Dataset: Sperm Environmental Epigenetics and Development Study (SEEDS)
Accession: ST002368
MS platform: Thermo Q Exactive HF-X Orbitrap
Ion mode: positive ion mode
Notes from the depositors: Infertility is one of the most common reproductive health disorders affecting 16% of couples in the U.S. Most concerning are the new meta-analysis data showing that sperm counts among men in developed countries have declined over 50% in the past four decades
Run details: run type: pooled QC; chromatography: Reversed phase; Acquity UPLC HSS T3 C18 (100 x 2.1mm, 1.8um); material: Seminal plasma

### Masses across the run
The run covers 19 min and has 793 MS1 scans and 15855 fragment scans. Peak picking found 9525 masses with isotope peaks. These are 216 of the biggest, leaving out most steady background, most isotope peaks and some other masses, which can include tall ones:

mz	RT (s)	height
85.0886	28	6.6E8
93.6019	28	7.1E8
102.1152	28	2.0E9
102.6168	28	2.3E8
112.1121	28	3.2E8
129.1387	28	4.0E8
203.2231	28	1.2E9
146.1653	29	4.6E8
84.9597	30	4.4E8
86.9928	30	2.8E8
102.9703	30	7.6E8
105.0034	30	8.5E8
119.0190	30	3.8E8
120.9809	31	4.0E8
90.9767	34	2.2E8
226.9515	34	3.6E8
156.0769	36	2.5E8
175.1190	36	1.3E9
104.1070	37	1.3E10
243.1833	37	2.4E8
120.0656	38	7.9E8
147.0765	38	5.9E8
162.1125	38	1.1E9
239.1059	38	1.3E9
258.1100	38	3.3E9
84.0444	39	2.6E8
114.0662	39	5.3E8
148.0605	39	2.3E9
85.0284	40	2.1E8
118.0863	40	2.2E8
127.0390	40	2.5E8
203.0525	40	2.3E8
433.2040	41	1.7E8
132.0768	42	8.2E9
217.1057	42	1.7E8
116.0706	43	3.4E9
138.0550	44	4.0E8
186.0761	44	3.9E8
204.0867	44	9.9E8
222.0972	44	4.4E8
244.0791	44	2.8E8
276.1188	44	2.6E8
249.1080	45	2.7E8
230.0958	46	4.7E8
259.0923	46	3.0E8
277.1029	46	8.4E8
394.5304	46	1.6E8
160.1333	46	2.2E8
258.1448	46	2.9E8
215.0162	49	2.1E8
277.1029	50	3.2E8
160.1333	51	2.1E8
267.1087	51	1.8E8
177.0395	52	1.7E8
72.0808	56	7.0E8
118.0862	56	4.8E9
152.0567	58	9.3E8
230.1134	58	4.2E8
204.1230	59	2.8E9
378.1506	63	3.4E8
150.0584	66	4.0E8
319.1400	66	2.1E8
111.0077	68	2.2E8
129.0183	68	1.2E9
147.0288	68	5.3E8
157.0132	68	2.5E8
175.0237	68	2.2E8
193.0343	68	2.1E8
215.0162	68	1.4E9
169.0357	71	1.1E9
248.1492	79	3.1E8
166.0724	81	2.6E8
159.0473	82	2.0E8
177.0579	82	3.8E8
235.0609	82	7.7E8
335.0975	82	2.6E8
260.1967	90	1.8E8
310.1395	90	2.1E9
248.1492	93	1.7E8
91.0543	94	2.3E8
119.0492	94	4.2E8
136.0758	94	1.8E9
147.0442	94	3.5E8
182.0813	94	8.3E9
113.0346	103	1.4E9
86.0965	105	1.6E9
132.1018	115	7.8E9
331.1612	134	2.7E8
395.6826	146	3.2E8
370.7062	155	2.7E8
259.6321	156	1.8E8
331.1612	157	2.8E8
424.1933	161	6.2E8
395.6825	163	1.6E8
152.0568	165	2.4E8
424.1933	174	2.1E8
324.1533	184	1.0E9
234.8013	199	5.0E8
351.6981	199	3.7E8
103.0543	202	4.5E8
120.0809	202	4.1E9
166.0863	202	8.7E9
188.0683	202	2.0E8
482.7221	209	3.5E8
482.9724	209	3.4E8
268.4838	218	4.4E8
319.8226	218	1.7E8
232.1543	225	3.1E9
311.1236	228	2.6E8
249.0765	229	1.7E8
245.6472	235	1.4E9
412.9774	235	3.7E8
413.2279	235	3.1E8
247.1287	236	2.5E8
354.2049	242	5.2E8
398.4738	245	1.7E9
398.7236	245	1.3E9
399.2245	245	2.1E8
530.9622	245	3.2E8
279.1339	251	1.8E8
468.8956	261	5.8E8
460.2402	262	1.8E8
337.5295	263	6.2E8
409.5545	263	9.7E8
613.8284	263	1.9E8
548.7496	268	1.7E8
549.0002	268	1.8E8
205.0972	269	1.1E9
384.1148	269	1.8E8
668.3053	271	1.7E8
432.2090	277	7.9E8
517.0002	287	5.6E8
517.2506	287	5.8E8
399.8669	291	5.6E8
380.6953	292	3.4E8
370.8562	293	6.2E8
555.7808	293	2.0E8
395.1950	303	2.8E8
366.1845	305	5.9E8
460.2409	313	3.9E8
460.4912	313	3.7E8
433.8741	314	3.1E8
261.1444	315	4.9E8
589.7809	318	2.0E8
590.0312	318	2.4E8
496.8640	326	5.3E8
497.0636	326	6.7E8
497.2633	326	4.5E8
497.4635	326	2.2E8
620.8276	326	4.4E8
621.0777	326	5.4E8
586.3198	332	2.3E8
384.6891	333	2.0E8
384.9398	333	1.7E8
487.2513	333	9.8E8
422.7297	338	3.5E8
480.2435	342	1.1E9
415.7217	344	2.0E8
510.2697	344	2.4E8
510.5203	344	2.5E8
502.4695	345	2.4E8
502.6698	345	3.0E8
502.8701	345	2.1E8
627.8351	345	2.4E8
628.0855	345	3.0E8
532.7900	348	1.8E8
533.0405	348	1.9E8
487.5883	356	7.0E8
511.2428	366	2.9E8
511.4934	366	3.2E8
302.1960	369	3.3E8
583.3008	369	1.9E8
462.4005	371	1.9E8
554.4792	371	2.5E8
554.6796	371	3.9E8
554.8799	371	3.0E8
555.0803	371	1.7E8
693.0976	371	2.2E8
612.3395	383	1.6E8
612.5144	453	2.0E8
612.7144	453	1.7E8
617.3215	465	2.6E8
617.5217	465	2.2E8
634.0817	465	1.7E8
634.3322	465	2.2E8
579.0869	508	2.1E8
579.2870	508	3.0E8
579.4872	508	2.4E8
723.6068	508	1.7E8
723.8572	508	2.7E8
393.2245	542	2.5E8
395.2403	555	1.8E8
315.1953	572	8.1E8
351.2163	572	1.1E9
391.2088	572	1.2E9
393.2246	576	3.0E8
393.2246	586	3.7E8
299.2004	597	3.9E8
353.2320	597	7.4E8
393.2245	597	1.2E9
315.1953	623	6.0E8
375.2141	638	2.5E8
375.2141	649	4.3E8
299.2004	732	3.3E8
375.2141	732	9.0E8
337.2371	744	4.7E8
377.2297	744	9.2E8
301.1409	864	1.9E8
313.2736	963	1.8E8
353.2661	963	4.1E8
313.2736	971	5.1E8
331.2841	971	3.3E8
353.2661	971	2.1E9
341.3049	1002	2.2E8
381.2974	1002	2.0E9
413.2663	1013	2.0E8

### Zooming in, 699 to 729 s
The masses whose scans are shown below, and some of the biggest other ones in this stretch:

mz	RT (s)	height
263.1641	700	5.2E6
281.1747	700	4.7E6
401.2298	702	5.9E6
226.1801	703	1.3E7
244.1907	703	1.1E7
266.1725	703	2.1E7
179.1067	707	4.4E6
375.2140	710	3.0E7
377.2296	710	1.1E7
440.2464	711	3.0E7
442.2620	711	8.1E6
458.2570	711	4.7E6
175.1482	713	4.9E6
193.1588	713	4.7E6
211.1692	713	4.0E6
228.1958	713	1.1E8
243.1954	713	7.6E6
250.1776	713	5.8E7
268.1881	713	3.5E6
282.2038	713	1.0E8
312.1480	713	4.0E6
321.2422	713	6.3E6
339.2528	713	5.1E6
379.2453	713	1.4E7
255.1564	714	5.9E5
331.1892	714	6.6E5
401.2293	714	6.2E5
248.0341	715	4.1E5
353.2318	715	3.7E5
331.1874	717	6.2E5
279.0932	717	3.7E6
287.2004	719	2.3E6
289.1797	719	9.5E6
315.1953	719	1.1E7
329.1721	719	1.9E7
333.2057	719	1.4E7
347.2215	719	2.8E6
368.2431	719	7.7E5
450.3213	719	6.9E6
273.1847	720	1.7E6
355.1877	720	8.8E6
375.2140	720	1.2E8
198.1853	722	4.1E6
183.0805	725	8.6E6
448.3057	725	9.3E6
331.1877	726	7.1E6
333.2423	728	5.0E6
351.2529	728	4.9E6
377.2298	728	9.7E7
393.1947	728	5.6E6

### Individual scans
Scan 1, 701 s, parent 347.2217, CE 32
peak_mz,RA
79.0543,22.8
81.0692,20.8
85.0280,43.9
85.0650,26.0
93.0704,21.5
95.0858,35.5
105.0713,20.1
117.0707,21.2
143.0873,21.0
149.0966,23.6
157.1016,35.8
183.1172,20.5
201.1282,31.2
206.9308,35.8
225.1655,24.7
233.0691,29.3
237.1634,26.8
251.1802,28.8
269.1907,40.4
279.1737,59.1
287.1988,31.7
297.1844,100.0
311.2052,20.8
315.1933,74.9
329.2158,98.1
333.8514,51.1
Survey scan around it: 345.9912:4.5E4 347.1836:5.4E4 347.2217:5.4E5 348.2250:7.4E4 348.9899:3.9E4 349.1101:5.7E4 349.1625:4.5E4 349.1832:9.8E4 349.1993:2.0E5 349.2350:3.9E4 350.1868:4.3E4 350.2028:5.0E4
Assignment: Ion formula C21H31O4+; adduct and structure open. Confidence 0.99.
Possible structures for C21H30O4 [M+H]+ (probability):
COC(=O)C1CCC2C3CCC4CC(=O)CCC4(C)C3CC(=O)C12C (8%)
COC(=O)C1CCC2C3CCC4CC(=O)CCC4(C)C3C(=O)CC12C (7%)
COC(=O)C1CC2CC(=O)CCC2(C)C2CCC3(C)C(=O)CCC3C12 (5%)
COC(=O)C1CC(=O)C2C3CCC4CC(=O)CCC4(C)C3CCC12C (5%)
something else (75%)

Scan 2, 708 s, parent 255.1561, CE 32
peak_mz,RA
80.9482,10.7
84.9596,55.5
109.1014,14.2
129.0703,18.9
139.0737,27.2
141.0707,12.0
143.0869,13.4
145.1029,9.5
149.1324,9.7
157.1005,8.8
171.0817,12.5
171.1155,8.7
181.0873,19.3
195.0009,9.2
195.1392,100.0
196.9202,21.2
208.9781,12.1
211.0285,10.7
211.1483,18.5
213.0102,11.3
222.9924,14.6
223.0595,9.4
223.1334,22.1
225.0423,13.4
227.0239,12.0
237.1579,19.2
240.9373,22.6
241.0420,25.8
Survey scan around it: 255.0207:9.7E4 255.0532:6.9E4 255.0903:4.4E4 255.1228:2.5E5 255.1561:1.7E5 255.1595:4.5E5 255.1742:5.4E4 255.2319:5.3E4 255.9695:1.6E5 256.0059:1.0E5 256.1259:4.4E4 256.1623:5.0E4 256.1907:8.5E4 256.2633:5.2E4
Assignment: No annotation. The spectrum may be mixed.

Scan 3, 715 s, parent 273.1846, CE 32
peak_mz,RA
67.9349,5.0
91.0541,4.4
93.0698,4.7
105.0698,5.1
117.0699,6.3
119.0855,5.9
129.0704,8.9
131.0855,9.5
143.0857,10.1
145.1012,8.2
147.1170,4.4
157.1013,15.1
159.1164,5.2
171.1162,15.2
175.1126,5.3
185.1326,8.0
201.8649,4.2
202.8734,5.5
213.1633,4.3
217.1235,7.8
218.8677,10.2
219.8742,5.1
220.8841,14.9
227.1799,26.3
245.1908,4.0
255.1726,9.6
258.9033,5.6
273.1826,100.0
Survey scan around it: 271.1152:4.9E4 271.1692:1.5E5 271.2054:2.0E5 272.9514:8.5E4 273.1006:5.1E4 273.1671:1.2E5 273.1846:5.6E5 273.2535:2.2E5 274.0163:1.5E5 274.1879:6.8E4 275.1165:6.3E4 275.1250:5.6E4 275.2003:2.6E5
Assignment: Neutral losses: CO to 245.1908, CH2O2 to 227.1799, C2H4O2 to 213.1633. Small ions: 157.1013 C12H13+, 145.1012 C11H13+, 143.0857 C11H11+, 131.0855 C10H11+, 129.0704 C10H9+.

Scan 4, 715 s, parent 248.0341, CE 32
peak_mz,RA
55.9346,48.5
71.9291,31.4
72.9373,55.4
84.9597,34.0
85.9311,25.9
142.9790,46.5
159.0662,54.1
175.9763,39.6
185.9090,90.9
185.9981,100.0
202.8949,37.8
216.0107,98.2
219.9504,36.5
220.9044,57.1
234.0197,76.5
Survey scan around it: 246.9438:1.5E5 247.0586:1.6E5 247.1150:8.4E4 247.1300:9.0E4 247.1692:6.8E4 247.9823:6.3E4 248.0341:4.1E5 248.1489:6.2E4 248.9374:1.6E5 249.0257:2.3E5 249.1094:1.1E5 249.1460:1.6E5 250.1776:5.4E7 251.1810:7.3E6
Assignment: Likely inorganic or metal-containing ion. Confidence 0.80.

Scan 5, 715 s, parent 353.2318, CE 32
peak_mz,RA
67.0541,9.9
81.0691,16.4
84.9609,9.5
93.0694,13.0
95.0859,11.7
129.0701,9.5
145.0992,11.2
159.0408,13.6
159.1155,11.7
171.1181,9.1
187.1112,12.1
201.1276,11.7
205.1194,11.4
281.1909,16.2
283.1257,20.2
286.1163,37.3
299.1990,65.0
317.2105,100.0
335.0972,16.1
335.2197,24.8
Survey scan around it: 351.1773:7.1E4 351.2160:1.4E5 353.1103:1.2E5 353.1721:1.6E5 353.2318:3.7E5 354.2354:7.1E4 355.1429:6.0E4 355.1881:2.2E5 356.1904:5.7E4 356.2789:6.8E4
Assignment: Ion formula C20H33O5+; adduct and structure open. A better scan would help confirm this.

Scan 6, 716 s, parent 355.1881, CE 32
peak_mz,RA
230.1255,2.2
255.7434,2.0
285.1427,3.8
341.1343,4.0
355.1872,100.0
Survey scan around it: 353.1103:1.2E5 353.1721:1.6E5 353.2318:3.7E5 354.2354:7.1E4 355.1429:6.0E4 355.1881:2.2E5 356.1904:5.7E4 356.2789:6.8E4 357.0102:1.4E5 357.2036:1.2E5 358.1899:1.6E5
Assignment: Tentative composition C20H28NaO4+. A better scan would help confirm this.

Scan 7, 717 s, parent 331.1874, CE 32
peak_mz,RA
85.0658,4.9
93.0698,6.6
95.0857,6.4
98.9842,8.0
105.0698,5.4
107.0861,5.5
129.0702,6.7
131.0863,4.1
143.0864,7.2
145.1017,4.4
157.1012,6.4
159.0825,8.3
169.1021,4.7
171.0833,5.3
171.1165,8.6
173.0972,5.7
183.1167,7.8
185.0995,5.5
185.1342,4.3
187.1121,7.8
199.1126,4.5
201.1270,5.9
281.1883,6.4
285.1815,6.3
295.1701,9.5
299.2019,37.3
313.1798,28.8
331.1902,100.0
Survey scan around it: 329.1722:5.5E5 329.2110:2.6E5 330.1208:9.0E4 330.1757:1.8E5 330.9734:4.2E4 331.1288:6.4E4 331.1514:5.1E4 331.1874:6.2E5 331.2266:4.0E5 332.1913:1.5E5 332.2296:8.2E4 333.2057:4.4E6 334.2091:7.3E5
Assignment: Tentative composition C18H28NaO4+. A better scan would help confirm this.

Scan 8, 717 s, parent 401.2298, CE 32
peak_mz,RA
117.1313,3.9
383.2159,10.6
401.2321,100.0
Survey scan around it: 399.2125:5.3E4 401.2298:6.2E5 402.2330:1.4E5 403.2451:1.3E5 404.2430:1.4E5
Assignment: Tentative composition C22H34NaO5+. A better scan would help confirm this.

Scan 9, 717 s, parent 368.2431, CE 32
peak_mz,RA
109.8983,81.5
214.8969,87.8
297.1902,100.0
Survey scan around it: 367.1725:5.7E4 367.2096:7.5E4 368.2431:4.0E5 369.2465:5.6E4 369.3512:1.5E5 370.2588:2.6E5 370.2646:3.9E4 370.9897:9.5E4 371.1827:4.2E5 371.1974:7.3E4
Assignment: Tentative composition C20H34NO5+. Some main peaks are unassigned, so the spectrum may be mixed.

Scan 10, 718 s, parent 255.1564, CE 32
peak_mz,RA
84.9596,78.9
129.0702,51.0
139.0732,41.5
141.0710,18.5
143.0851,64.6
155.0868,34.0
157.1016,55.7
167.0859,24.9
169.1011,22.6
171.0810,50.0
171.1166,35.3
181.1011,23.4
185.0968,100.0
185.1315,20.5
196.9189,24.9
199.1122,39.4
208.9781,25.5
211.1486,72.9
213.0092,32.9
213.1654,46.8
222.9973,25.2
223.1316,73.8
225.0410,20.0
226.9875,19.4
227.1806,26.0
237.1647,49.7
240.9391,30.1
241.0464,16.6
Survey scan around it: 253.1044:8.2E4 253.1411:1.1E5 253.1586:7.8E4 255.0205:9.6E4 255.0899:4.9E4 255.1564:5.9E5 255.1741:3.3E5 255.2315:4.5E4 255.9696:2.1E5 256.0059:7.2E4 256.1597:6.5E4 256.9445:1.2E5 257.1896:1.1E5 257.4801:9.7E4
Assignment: Unknown.

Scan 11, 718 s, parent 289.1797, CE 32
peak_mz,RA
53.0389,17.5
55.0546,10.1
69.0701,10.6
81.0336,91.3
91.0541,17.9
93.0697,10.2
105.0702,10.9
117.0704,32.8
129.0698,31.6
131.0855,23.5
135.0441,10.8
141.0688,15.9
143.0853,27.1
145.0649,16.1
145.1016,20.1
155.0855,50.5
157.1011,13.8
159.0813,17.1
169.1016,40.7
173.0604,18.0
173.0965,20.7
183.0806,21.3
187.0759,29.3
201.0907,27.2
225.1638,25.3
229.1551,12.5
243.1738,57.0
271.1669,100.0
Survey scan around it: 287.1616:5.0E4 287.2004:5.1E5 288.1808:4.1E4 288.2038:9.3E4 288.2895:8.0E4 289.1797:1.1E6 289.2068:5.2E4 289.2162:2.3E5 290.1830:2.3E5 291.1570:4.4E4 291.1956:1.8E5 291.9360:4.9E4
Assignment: Assigned product ions: 243.1738 C17H23O+, 155.0855 C12H11+, 81.0336 C5H5O+. Ion formula C18H25O3+; adduct and structure open. Confidence 0.94.

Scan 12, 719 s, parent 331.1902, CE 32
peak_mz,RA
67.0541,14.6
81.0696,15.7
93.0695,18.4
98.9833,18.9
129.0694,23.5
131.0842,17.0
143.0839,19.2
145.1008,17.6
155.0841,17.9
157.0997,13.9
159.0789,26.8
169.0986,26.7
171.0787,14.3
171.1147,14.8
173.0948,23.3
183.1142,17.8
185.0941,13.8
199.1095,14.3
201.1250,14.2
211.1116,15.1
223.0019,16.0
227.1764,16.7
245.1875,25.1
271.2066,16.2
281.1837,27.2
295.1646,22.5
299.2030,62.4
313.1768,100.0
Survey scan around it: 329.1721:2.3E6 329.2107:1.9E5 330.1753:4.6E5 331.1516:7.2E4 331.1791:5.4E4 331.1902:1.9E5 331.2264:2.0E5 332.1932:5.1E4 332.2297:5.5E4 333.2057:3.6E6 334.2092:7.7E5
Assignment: Peaks explained: 145.1008 C11H13+, 129.0694 C10H9+, 93.0695 C7H9+, 81.0696 C6H9+. Ion formula C20H27O4+; adduct and structure open. The spectrum may be mixed.

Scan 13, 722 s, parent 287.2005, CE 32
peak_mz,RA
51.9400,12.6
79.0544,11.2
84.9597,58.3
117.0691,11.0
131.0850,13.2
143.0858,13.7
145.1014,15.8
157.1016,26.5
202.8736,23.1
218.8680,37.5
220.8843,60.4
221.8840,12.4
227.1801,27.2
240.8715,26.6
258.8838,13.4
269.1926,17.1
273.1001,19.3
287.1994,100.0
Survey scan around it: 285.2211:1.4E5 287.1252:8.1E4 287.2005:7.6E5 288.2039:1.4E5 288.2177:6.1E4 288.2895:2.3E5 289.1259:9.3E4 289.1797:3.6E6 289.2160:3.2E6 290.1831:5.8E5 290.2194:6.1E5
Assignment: Ion formula C19H27O2+; adduct and structure open. A better scan would help confirm this.

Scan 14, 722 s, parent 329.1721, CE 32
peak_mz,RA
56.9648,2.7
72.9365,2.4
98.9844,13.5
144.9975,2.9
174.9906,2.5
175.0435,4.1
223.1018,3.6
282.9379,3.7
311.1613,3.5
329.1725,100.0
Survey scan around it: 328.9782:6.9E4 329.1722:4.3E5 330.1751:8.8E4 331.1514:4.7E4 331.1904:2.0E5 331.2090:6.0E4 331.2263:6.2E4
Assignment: Tentative composition C18H26NaO4+. A better scan would help confirm this.

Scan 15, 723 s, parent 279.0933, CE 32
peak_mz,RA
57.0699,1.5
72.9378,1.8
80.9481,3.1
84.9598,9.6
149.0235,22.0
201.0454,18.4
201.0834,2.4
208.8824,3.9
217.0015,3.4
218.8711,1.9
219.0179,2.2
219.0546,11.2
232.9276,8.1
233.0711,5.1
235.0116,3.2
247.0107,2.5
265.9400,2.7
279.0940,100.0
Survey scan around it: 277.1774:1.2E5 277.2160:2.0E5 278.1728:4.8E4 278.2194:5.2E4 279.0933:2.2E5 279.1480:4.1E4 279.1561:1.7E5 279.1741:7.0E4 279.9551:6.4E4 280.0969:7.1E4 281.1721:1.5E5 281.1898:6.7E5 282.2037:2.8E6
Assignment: Tentative composition C18H16OP+. The spectrum may be mixed.

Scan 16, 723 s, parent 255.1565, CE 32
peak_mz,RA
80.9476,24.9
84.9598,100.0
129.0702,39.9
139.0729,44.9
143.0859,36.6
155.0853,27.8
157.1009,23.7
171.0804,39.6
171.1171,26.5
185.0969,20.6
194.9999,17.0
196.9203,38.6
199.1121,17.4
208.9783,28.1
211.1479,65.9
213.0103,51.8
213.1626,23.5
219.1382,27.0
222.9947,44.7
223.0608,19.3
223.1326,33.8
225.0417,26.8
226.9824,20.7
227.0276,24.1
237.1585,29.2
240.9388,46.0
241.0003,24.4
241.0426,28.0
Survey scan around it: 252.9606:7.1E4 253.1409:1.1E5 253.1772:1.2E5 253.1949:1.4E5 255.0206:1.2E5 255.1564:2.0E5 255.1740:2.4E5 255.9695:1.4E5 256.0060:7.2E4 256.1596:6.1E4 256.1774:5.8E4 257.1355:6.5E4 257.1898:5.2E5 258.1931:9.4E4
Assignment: Unassigned. The spectrum may be mixed.

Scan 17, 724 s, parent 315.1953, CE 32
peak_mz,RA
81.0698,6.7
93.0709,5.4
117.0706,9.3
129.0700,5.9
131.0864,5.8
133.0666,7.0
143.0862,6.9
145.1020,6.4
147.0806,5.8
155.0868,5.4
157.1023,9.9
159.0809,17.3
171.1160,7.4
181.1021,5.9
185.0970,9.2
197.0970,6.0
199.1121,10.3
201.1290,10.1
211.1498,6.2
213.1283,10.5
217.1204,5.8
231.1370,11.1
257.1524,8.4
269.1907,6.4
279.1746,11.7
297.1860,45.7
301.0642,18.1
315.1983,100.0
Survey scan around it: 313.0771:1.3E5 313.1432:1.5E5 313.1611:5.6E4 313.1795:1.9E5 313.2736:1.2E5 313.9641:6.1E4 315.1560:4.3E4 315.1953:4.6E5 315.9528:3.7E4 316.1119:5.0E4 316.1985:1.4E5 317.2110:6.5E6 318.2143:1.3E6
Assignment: Neutral losses: H2O to 297.1860, 2 H2O to 279.1746, CH2O2 to 269.1907. Small ions: 143.0862 C11H11+, 129.0700 C10H9+, 117.0706 C9H9+, 81.0698 C6H9+.

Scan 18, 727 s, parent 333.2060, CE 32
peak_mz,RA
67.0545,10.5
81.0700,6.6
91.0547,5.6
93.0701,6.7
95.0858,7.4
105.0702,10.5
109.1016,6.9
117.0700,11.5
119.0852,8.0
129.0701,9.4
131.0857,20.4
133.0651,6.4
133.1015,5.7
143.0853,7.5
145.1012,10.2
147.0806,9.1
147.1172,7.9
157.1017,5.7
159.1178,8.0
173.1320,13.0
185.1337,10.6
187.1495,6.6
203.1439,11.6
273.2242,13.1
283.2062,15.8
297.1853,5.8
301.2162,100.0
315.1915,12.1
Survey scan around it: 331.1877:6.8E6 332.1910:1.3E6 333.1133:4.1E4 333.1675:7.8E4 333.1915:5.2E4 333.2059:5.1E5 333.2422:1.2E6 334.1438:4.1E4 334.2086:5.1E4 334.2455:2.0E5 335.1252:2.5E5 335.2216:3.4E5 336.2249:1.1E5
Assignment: Ion formula C20H29O4+; adduct and structure open. The spectrum may be mixed.

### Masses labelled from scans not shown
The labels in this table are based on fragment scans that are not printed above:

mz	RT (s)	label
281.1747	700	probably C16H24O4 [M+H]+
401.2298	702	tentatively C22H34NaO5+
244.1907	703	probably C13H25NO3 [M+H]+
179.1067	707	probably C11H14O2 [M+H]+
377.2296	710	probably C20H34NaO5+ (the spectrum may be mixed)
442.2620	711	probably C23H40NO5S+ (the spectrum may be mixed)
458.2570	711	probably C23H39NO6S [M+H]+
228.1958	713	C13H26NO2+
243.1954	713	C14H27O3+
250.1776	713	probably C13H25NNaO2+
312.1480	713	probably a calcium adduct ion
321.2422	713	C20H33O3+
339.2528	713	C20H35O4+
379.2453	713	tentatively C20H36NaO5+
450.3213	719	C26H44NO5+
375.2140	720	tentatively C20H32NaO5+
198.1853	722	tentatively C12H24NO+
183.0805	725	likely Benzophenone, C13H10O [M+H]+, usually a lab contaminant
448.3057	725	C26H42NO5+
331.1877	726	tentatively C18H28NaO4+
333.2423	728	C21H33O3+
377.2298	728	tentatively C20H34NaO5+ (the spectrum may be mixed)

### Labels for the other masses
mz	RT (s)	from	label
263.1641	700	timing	probably [M+H-H2O]+ of the molecule that gives 281.1747 (C16H24O4)
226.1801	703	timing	probably [M+H-H2O]+ of the molecule that gives 244.1907 (C13H25NO3)
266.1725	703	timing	probably [M+Na]+ of the molecule that gives 244.1907 (C13H25NO3)
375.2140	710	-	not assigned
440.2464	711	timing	probably [M+H-H2O]+ of the molecule that gives 458.2570 (C23H39NO6S)
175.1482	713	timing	probably [M+H-2H2O]+ of the molecule that gives 228.1958 (C13H22O2)
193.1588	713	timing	probably [M+H-H2O]+ of the molecule that gives 228.1958 (C13H22O2)
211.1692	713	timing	probably [M+H]+ of the molecule that gives 228.1958 (C13H22O2)
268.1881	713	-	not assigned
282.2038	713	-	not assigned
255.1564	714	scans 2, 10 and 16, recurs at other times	not assigned (perhaps background, or a peak's tail)
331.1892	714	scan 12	probably C20H27O4+ (the spectrum may be mixed)
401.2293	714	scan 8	tentatively C22H34NaO5+
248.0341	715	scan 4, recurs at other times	probably an inorganic or metal-containing ion (perhaps background, or a peak's tail)
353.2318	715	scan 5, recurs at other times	probably C20H33O5+ (perhaps background, or a peak's tail)
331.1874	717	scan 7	tentatively C18H28NaO4+
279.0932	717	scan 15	tentatively C18H16OP+ (the spectrum may be mixed)
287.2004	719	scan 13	probably C19H27O2+
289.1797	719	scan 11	C18H25O3+
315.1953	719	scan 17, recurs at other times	not assigned (perhaps background, or a peak's tail)
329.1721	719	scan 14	tentatively C18H26NaO4+
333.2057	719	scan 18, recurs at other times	probably C20H29O4+ (the spectrum may be mixed) (perhaps background, or a peak's tail)
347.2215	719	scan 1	C21H31O4+
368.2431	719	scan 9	tentatively C20H34NO5+ (the spectrum may be mixed)
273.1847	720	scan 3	not assigned
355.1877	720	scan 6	tentatively C20H28NaO4+
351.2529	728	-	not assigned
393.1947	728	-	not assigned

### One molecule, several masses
- At 700 s, 2 masses probably come from one molecule, C16H24O4: 281.1747 [M+H]+ and 263.1641 [M+H-H2O]+.
- At 703 s, 3 masses probably come from one molecule, C13H25NO3: 244.1907 [M+H]+, 266.1725 [M+Na]+ and 226.1801 [M+H-H2O]+.
- At 711 s, 2 masses probably come from one molecule, C23H39NO6S: 458.2570 [M+H]+ and 440.2464 [M+H-H2O]+.
- At 713 s, 4 masses probably come from one molecule, C13H22O2: 228.1958 [M+NH4]+, 211.1692 [M+H]+, 193.1588 [M+H-H2O]+ and 175.1482 [M+H-2H2O]+.